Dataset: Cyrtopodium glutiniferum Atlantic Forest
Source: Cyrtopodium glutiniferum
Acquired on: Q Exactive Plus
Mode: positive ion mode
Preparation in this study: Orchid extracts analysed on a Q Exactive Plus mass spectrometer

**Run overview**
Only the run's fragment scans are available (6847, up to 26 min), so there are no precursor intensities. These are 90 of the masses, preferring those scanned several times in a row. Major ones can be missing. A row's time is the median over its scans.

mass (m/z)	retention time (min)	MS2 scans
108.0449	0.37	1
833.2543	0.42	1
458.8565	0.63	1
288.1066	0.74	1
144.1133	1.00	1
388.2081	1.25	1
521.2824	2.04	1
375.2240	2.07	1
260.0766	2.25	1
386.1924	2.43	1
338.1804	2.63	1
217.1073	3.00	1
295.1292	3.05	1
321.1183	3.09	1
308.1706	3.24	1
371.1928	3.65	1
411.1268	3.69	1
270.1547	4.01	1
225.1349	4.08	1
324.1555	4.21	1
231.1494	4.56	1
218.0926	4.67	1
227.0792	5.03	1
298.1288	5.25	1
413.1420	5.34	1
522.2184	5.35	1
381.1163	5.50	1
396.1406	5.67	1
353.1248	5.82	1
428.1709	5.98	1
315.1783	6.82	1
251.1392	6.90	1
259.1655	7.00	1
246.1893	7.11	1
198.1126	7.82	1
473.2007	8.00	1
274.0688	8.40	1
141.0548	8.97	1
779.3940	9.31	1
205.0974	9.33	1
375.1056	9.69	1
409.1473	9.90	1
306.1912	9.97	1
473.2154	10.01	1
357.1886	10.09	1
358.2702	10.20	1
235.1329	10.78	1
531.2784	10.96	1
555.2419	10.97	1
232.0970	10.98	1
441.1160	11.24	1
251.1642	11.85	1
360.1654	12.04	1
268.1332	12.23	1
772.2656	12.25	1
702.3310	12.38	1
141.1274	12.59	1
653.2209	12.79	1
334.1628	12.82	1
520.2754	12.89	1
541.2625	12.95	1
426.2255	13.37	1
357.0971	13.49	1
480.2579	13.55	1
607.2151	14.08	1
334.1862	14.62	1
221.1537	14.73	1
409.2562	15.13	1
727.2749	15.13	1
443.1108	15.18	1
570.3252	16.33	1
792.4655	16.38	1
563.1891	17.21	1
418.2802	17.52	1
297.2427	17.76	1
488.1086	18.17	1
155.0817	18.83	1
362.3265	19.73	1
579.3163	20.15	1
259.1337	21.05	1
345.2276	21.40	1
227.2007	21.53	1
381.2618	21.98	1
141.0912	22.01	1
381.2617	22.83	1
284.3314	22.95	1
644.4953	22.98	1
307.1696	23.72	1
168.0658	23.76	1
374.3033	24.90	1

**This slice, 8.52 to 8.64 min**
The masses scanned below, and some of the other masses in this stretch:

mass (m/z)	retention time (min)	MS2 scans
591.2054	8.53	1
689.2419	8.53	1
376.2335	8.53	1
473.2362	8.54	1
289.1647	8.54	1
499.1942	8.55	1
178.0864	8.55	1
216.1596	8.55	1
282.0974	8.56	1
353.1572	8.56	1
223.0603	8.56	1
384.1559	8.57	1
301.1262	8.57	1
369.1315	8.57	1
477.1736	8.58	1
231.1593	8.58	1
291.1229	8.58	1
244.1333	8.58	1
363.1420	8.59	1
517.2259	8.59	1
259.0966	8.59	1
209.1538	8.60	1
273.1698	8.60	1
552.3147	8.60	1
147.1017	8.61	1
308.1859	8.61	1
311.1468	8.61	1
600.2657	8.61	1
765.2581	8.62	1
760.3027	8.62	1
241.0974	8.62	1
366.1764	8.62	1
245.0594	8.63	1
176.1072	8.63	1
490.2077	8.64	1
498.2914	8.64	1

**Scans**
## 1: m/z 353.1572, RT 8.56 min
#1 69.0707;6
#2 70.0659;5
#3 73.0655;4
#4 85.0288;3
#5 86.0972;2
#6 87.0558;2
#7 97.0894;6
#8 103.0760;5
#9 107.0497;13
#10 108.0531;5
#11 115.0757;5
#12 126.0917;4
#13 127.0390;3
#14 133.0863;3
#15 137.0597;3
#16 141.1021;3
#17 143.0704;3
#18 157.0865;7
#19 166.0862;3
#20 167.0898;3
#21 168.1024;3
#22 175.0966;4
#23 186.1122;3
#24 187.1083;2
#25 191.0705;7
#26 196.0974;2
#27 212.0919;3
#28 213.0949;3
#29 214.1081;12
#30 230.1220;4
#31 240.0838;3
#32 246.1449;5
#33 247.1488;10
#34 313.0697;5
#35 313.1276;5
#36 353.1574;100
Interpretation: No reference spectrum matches. No formula scored well. Fragments with one fitting formula: 157.0865 C8H13O3+, 143.0704 C7H11O3+, 133.0863 C6H13O3+, 126.0917 C7H12NO+, 115.0757 C6H11O2+, 107.0497 C7H7O+, 103.0760 C5H11O2+, 87.0558 C3H7N2O+, 86.0972 C5H12N+, 85.0288 C4H5O2+, 73.0655 C4H9O+, 70.0659 C4H8N+. Commonly read as 133.0863 (polyethylene glycol unit), 86.0972 (leucine or isoleucine immonium), 70.0659 (proline immonium), though other structures fit.

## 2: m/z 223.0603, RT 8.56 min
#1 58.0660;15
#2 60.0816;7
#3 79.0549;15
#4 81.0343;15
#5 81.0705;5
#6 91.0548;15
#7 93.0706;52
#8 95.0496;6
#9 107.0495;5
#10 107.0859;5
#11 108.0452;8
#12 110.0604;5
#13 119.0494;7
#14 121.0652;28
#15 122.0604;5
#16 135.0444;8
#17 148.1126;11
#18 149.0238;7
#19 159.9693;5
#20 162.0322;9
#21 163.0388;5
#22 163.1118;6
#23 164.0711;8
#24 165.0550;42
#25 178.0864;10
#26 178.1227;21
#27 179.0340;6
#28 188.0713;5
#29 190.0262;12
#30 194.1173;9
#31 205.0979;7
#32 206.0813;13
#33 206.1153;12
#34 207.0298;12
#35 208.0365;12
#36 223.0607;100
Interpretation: Likely formula C11H10O5 ([M+H]+, ion C11H11O5+).
Fragment ions: 79.0549 C6H7+ loss of C5H4O5 | 81.0343 C5H5O+ loss of C6H6O4 | 91.0548 C7H7+ loss of C4H4O5 | 93.0706 C7H9+ loss of C4H2O5 | 95.0496 C6H7O+ loss of C5H4O4 | 107.0495 C7H7O+ loss of C4H4O4 | 107.0859 C8H11+ loss of C3O5 | 119.0494 C8H7O+ loss of C3H4O4 | 121.0652 C8H9O+ loss of C3H2O4 | 135.0444 C8H7O2+ loss of C3H4O3 | 149.0238 C8H5O3+ loss of C3H6O2 | 162.0322 C9H6O3+• | 163.0388 C9H7O3+ loss of C2H4O2 | 165.0550 C9H9O3+ loss of C2H2O2 | 179.0340 C9H7O4+ loss of C2H4O | 190.0262 C10H6O4+• | 207.0298 C10H7O5+ loss of CH4 | 208.0365 C10H8O5+• | 223.0607 C11H11O5+ precursor

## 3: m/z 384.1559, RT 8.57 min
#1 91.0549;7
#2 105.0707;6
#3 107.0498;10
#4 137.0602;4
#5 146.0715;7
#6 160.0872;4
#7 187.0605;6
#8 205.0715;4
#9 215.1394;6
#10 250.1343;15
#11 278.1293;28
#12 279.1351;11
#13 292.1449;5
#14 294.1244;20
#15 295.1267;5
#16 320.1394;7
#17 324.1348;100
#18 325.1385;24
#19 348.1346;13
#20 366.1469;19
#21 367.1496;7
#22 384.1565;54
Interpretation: Best ion formula, uncertain: C20H22N3O5+.
Fragment ions: 91.0549 C7H7+ | 105.0707 C8H9+ | 107.0498 C7H7O+ | 137.0602 C8H9O2+ | 146.0715 C8H8N3+ | 160.0872 C9H10N3+ | 187.0605 C8H11O5+ loss of C12H11N3 | 250.1343 C16H16N3+ loss of C4H6O5 | 278.1293 C17H16N3O+ loss of C3H6O4 | 292.1449 C18H18N3O+ loss of C2H4O4 | 294.1244 C17H16N3O2+ loss of C3H6O3 | 324.1348 C18H18N3O3+ loss of C2H4O2 | 366.1469 C20H20N3O4+ loss of H2O | 384.1565 C20H22N3O5+ precursor

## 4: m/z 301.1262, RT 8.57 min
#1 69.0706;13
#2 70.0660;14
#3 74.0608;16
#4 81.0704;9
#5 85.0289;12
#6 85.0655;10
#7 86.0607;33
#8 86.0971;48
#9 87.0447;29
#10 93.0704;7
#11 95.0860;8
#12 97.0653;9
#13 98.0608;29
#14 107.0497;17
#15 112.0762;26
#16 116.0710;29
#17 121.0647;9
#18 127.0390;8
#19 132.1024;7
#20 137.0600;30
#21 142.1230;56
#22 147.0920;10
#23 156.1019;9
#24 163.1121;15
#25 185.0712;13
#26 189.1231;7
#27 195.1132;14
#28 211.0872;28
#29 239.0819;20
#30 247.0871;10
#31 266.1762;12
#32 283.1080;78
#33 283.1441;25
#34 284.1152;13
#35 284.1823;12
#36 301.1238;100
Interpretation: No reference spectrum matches. No formula scored well. Fragments with one fitting formula: 163.1121 C11H15O+, 147.0920 C9H11N2+, 142.1230 C8H16NO+, 132.1024 C6H14NO2+, 116.0710 C5H10NO2+, 112.0762 C6H10NO+, 107.0497 C7H7O+, 98.0608 C5H8NO+, 97.0653 C6H9O+, 95.0860 C7H11+, 93.0704 C7H9+, 87.0447 C4H7O2+, 86.0971 C5H12N+, 86.0607 C4H8NO+, 85.0655 C5H9O+, 85.0289 C4H5O2+, 81.0704 C6H9+, 74.0608 C3H8NO+, 69.0706 C5H9+. Commonly read as 86.0971 (leucine or isoleucine immonium), though other structures fit.

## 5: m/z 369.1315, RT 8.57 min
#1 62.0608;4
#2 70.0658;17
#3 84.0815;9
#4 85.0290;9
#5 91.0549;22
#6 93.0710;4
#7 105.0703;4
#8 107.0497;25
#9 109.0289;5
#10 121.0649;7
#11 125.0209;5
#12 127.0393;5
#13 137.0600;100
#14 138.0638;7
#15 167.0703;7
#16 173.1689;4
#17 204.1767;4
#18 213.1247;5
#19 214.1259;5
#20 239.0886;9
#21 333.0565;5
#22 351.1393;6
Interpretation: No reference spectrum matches. No formula scored well. Fragments with one fitting formula: 121.0649 C8H9O+, 107.0497 C7H7O+, 91.0549 C7H7+, 85.0290 C4H5O2+, 84.0815 C5H10N+, 70.0658 C4H8N+. Commonly read as 91.0549 (benzyl or tropylium), 70.0658 (proline immonium), though other structures fit.

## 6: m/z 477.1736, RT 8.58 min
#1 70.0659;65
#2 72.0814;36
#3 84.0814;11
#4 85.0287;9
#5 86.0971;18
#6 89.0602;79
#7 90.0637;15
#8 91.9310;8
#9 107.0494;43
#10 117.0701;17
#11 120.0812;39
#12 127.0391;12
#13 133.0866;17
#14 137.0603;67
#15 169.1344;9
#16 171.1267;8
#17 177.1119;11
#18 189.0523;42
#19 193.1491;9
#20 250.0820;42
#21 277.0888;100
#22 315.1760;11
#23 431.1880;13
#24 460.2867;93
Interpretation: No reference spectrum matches. No formula scored well. Fragments with one fitting formula: 169.1344 C9H17N2O+, 137.0603 C8H9O2+, 133.0866 C6H13O3+, 127.0391 C6H7O3+, 120.0812 C8H10N+, 117.0701 C9H9+, 107.0494 C7H7O+, 89.0602 C4H9O2+, 86.0971 C5H12N+, 85.0287 C4H5O2+, 84.0814 C5H10N+, 72.0814 C4H10N+, 70.0659 C4H8N+. Commonly read as 133.0866 (polyethylene glycol unit), 120.0812 (phenylalanine immonium), 89.0602 (polyethylene glycol unit), though other structures fit.

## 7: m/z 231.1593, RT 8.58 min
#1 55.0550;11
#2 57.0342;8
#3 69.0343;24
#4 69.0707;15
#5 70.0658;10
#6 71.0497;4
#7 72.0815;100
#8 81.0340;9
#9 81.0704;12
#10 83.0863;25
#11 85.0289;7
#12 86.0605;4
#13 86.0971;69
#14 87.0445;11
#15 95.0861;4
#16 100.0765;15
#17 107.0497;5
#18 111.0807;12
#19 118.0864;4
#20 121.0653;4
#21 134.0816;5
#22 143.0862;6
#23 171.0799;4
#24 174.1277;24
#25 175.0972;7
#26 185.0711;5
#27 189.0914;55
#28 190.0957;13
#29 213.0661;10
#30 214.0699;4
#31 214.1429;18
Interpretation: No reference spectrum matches. No formula scored well. Fragments with one fitting formula: 111.0807 C7H11O+, 87.0445 C4H7O2+, 86.0971 C5H12N+, 85.0289 C4H5O2+, 83.0863 C6H11+, 81.0704 C6H9+, 72.0815 C4H10N+, 70.0658 C4H8N+. Commonly read as 86.0971 (leucine or isoleucine immonium), though other structures fit.

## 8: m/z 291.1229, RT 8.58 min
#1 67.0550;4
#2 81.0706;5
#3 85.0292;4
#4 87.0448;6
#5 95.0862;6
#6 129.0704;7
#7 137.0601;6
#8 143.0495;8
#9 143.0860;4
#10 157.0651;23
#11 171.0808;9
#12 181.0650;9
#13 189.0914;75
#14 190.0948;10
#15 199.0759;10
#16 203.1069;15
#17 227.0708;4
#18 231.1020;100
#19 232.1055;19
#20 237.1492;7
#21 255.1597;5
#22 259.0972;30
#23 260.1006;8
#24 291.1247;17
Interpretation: Likely formula C16H18O5 ([M+H]+, ion C16H19O5+).
Fragment ions: 67.0550 C5H7+ | 81.0706 C6H9+ | 85.0292 C4H5O2+ | 87.0448 C4H7O2+ | 95.0862 C7H11+ loss of C9H8O5 | 129.0704 C10H9+ loss of C6H10O5 | 137.0601 C8H9O2+ loss of C8H10O3 | 143.0495 C10H7O+ loss of C6H12O4 | 143.0860 C11H11+ loss of C5H8O5 | 157.0651 C11H9O+ loss of C5H10O4 | 171.0808 C12H11O+ loss of C4H8O4 | 181.0650 C13H9O+ | 189.0914 C12H13O2+ loss of C4H6O3 | 199.0759 C13H11O2+ loss of C3H8O3 | 203.1069 C13H15O2+ loss of C3H4O3 | 227.0708 C14H11O3+ | 231.1020 C14H15O3+ loss of C2H4O2 | 259.0972 C15H15O4+ loss of CH4O | 291.1247 C16H19O5+ precursor

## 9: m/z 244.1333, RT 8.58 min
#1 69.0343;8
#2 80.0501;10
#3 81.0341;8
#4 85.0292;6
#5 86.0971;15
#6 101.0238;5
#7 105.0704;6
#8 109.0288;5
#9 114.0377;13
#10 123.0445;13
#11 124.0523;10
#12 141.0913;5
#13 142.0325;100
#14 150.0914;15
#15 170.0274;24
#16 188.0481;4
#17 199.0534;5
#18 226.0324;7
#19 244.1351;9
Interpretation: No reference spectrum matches. No formula scored well. Fragments with one fitting formula: 123.0445 C7H7O2+, 105.0704 C8H9+, 86.0971 C5H12N+, 85.0292 C4H5O2+, 81.0341 C5H5O+, 80.0501 C5H6N+.

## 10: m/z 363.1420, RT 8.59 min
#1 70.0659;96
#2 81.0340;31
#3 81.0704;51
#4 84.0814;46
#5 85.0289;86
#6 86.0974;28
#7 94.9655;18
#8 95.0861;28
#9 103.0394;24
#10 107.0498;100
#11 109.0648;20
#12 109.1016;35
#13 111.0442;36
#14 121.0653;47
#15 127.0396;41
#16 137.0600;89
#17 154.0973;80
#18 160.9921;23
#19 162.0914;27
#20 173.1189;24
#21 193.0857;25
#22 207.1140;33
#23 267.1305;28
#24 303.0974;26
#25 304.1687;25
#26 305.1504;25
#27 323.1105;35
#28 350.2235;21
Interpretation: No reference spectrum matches. No formula scored well. Fragments with one fitting formula: 127.0396 C6H7O3+, 121.0653 C8H9O+, 111.0442 C6H7O2+, 109.1016 C8H13+, 107.0498 C7H7O+, 103.0394 C4H7O3+, 95.0861 C7H11+, 85.0289 C4H5O2+, 84.0814 C5H10N+, 81.0704 C6H9+, 81.0340 C5H5O+. Commonly read as 84.0814 (lysine or pipecolate immonium), though other structures fit.

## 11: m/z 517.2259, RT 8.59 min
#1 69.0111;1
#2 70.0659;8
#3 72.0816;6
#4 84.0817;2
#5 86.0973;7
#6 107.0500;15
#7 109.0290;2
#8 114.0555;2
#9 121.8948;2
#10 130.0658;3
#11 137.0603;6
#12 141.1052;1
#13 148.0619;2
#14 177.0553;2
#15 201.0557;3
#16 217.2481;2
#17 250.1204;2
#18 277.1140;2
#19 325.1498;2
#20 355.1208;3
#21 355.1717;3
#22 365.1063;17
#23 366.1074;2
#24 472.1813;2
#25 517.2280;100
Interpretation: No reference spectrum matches. No formula scored well. Fragments with one fitting formula: 137.0603 C8H9O2+, 130.0658 C9H8N+, 114.0555 C5H8NO2+, 109.0290 C6H5O2+, 107.0500 C7H7O+, 86.0973 C5H12N+. Commonly read as 130.0658 (indole methylene), 86.0973 (leucine or isoleucine immonium), though other structures fit.

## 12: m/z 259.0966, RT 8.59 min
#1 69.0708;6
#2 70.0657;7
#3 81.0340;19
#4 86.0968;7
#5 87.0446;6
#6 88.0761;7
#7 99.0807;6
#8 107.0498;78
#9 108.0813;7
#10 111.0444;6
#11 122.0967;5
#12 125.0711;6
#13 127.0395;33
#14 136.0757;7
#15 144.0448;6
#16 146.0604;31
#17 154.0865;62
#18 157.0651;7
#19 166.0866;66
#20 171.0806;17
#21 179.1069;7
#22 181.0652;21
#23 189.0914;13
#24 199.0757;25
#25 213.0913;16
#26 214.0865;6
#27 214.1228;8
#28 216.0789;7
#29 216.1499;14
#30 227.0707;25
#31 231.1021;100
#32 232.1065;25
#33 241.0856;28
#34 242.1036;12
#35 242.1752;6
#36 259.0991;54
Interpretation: The ion is C15H15O4+.
Fragment ions: 69.0708 C5H9+ loss of C10H6O4 | 81.0340 C5H5O+ loss of C10H10O3 | 87.0446 C4H7O2+ loss of C11H8O2 | 107.0498 C7H7O+ loss of C8H8O3 | 111.0444 C6H7O2+ loss of C9H8O2 | 127.0395 C6H7O3+ loss of C9H8O | 157.0651 C11H9O+ loss of C4H6O3 | 171.0806 C12H11O+ loss of C3H4O3 | 181.0652 C13H9O+ loss of C2H6O3 | 189.0914 C12H13O2+ loss of C3H2O2 | 199.0757 C13H11O2+ loss of C2H4O2 | 213.0913 C14H13O2+ loss of CH2O2 | 227.0707 C14H11O3+ loss of CH4O | 231.1021 C14H15O3+ loss of CO | 259.0991 C15H15O4+ precursor

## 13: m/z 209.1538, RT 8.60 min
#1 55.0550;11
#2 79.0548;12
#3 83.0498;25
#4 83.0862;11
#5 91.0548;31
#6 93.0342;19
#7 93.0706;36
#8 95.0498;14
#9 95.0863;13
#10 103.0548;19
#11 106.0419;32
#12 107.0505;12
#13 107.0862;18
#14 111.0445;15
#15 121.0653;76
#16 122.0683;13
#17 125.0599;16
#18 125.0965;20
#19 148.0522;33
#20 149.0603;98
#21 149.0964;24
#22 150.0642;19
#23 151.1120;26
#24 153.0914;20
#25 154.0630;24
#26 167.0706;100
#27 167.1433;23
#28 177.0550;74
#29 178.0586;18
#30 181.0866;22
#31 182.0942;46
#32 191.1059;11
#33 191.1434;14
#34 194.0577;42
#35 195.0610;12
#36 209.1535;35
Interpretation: The ion is C13H21O2+. A better scan would help confirm this.
Fragment ions: 55.0550 C4H7+ loss of C9H14O2 | 79.0548 C6H7+ loss of C7H14O2 | 83.0498 C5H7O+ loss of C8H14O | 83.0862 C6H11+ loss of C7H10O2 | 91.0548 C7H7+ loss of C6H14O2 | 93.0342 C6H5O+ loss of C7H16O | 93.0706 C7H9+ loss of C6H12O2 | 95.0498 C6H7O+ loss of C7H14O | 95.0863 C7H11+ loss of C6H10O2 | 103.0548 C8H7+ | 106.0419 C7H6O+• | 107.0505 C7H7O+ loss of C6H14O | 107.0862 C8H11+ loss of C5H10O2 | 111.0445 C6H7O2+ loss of C7H14 | 121.0653 C8H9O+ loss of C5H12O | 125.0599 C7H9O2+ loss of C6H12 | 125.0965 C8H13O+ loss of C5H8O | 149.0964 C10H13O+ loss of C3H8O | 151.1120 C10H15O+ loss of C3H6O | 153.0914 C9H13O2+ loss of C4H8 | 167.1433 C11H19O+ loss of C2H2O | 191.1434 C13H19O+ loss of H2O | 209.1535 C13H21O2+ precursor

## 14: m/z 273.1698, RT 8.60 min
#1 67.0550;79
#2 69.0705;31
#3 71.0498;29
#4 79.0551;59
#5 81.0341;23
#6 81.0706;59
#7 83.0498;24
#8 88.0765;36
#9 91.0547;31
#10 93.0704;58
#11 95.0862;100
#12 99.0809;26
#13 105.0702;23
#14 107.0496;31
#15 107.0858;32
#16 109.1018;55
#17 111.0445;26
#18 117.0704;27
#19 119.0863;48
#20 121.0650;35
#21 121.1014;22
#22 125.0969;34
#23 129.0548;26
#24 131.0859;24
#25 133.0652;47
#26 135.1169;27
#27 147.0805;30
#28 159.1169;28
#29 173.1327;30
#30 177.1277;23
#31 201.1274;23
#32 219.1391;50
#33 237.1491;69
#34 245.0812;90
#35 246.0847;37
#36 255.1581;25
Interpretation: Likely formula C14H24O5 ([M+H]+, ion C14H25O5+).
Fragment ions: 67.0550 C5H7+ | 69.0705 C5H9+ | 71.0498 C4H7O+ | 79.0551 C6H7+ loss of C8H18O5 | 81.0341 C5H5O+ loss of C9H20O4 | 81.0706 C6H9+ loss of C8H16O5 | 83.0498 C5H7O+ loss of C9H18O4 | 91.0547 C7H7+ | 93.0704 C7H9+ loss of C7H16O5 | 95.0862 C7H11+ loss of C7H14O5 | 99.0809 C6H11O+ loss of C8H14O4 | 105.0702 C8H9+ | 107.0496 C7H7O+ | 107.0858 C8H11+ loss of C6H14O5 | 109.1018 C8H13+ loss of C6H12O5 | 111.0445 C6H7O2+ loss of C8H18O3 | 117.0704 C9H9+ | 119.0863 C9H11+ | 121.0650 C8H9O+ | 121.1014 C9H13+ loss of C5H12O5 | 125.0969 C8H13O+ loss of C6H12O4 | 129.0548 C6H9O3+ loss of C8H16O2 | 131.0859 C10H11+ | 133.0652 C9H9O+ | 135.1169 C10H15+ loss of C4H10O5 | 147.0805 C10H11O+ | 159.1169 C12H15+ | 173.1327 C13H17+ | 177.1277 C12H17O+ | 201.1274 C14H17O+ | 219.1391 C14H19O2+ loss of 3 H2O | 237.1491 C14H21O3+ loss of 2 H2O

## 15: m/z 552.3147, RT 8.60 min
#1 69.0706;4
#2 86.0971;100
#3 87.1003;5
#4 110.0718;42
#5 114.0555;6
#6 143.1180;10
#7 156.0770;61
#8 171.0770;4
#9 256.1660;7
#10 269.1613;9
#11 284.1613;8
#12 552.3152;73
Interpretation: Likely formula C25H41N7O7 ([M+H]+, ion C25H42N7O7+). Class: Polypeptides.
Fragment ions: 69.0706 C5H9+ | 86.0971 C5H12N+ | 110.0718 C5H8N3+ | 114.0555 C5H8NO2+ | 143.1180 C7H15N2O+ | 156.0770 C6H10N3O2+ | 171.0770 C7H11N2O3+ | 256.1660 C12H22N3O3+ | 284.1613 C13H22N3O4+ | 552.3152 C25H42N7O7+ precursor

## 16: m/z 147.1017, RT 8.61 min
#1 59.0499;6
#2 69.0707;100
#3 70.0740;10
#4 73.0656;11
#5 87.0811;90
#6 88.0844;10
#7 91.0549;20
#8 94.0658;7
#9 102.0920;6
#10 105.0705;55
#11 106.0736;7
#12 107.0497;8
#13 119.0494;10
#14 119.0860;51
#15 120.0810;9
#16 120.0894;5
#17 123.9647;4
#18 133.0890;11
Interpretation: Likely formula C7H14O3 ([M+H]+, ion C7H15O3+).
Fragment ions: 59.0499 C3H7O+ loss of C4H8O2 | 69.0707 C5H9+ loss of C2H6O3 | 73.0656 C4H9O+ loss of C3H6O2 | 87.0811 C5H11O+ loss of C2H4O2

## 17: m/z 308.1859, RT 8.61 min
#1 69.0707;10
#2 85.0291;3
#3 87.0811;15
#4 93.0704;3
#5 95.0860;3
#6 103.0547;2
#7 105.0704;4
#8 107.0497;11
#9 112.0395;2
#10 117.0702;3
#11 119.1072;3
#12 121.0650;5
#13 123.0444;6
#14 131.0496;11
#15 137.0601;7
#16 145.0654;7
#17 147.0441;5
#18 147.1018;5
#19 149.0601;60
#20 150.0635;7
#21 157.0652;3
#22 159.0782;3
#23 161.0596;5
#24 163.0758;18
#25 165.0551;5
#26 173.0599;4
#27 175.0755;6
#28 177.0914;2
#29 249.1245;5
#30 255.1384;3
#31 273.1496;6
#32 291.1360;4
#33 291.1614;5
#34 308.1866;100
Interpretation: The ion is C17H26NO4+.
Fragment ions: 69.0707 C5H9+ | 85.0291 C4H5O2+ | 87.0811 C5H11O+ | 93.0704 C7H9+ | 95.0860 C7H11+ | 103.0547 C8H7+ | 105.0704 C8H9+ | 107.0497 C7H7O+ | 112.0395 C5H6NO2+ loss of C12H20O2 | 117.0702 C9H9+ loss of C8H17NO4 | 119.1072 C6H15O2+ loss of C11H11NO2 | 121.0650 C8H9O+ loss of C9H17NO3 | 123.0444 C7H7O2+ loss of C10H19NO2 | 131.0496 C9H7O+ loss of C8H19NO3 | 137.0601 C8H9O2+ loss of C9H17NO2 | 145.0654 C10H9O+ loss of C7H17NO3 | 147.0441 C9H7O2+ loss of C8H19NO2 | 147.1018 C7H15O3+ loss of C10H11NO | 149.0601 C9H9O2+ loss of C8H17NO2 | 157.0652 C11H9O+ | 161.0596 C10H9O2+ loss of C7H17NO2 | 163.0758 C10H11O2+ loss of C7H15NO2 | 165.0551 C9H9O3+ loss of C8H17NO | 175.0755 C11H11O2+ loss of C6H15NO2 | 177.0914 C11H13O2+ loss of C6H13NO2 | 255.1384 C17H19O2+ loss of 2 H2O + NH3 | 273.1496 C17H21O3+ loss of H2O + NH3 | 308.1866 C17H26NO4+ precursor

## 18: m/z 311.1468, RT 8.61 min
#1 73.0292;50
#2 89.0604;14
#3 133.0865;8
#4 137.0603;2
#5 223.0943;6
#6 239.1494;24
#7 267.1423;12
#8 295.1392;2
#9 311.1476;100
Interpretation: Best ion formula, uncertain: C14H24NaO6+.
Fragment ions: 73.0292 C3H5O2+ | 89.0604 C4H9O2+ | 133.0865 C6H13O3+ loss of C8H11NaO3 | 137.0603 C8H9O2+ | 223.0943 C10H16NaO4+ loss of C4H8O2 | 239.1494 C10H23O6+ loss of C4HNa | 311.1476 C14H24NaO6+ precursor

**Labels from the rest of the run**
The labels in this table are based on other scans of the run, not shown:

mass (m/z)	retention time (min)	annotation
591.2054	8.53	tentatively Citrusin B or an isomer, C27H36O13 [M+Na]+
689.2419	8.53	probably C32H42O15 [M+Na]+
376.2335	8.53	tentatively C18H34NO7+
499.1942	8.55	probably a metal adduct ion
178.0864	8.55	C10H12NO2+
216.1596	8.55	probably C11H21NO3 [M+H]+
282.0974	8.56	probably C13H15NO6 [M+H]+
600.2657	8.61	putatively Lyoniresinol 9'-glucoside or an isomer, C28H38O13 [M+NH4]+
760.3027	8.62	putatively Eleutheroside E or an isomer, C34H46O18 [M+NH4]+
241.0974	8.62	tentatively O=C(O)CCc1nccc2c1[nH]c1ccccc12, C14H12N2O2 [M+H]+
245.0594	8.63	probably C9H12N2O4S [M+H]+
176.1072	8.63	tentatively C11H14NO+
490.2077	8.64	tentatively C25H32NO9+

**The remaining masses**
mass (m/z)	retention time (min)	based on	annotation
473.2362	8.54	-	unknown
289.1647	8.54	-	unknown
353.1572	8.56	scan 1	unknown
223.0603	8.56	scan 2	probably C11H10O5 [M+H]+
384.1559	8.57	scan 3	tentatively C20H22N3O5+
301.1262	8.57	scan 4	unknown
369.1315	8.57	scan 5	unknown
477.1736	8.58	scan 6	unknown
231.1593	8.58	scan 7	unknown
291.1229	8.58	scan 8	probably C16H18O5 [M+H]+
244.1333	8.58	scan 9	unknown
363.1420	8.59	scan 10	unknown
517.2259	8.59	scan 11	unknown
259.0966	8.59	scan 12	C15H15O4+
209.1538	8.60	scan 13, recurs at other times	probably C13H21O2+ (perhaps background, or a peak's tail)
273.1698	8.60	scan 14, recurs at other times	probably C14H24O5 [M+H]+ (perhaps background, or a peak's tail)
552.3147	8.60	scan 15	probably C25H41N7O7 [M+H]+
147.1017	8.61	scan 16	probably C7H14O3 [M+H]+
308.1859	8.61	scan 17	C17H26NO4+
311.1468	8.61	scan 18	tentatively C14H24NaO6+
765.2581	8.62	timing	probably [M+Na]+ of the molecule that gives 760.3027 (putatively Eleutheroside E or an isomer)
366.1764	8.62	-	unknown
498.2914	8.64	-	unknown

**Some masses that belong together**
- At 8.62 min, 2 masses probably come from one molecule, putatively Eleutheroside E or an isomer (C34H46O18): 760.3027 [M+NH4]+ and 765.2581 [M+Na]+.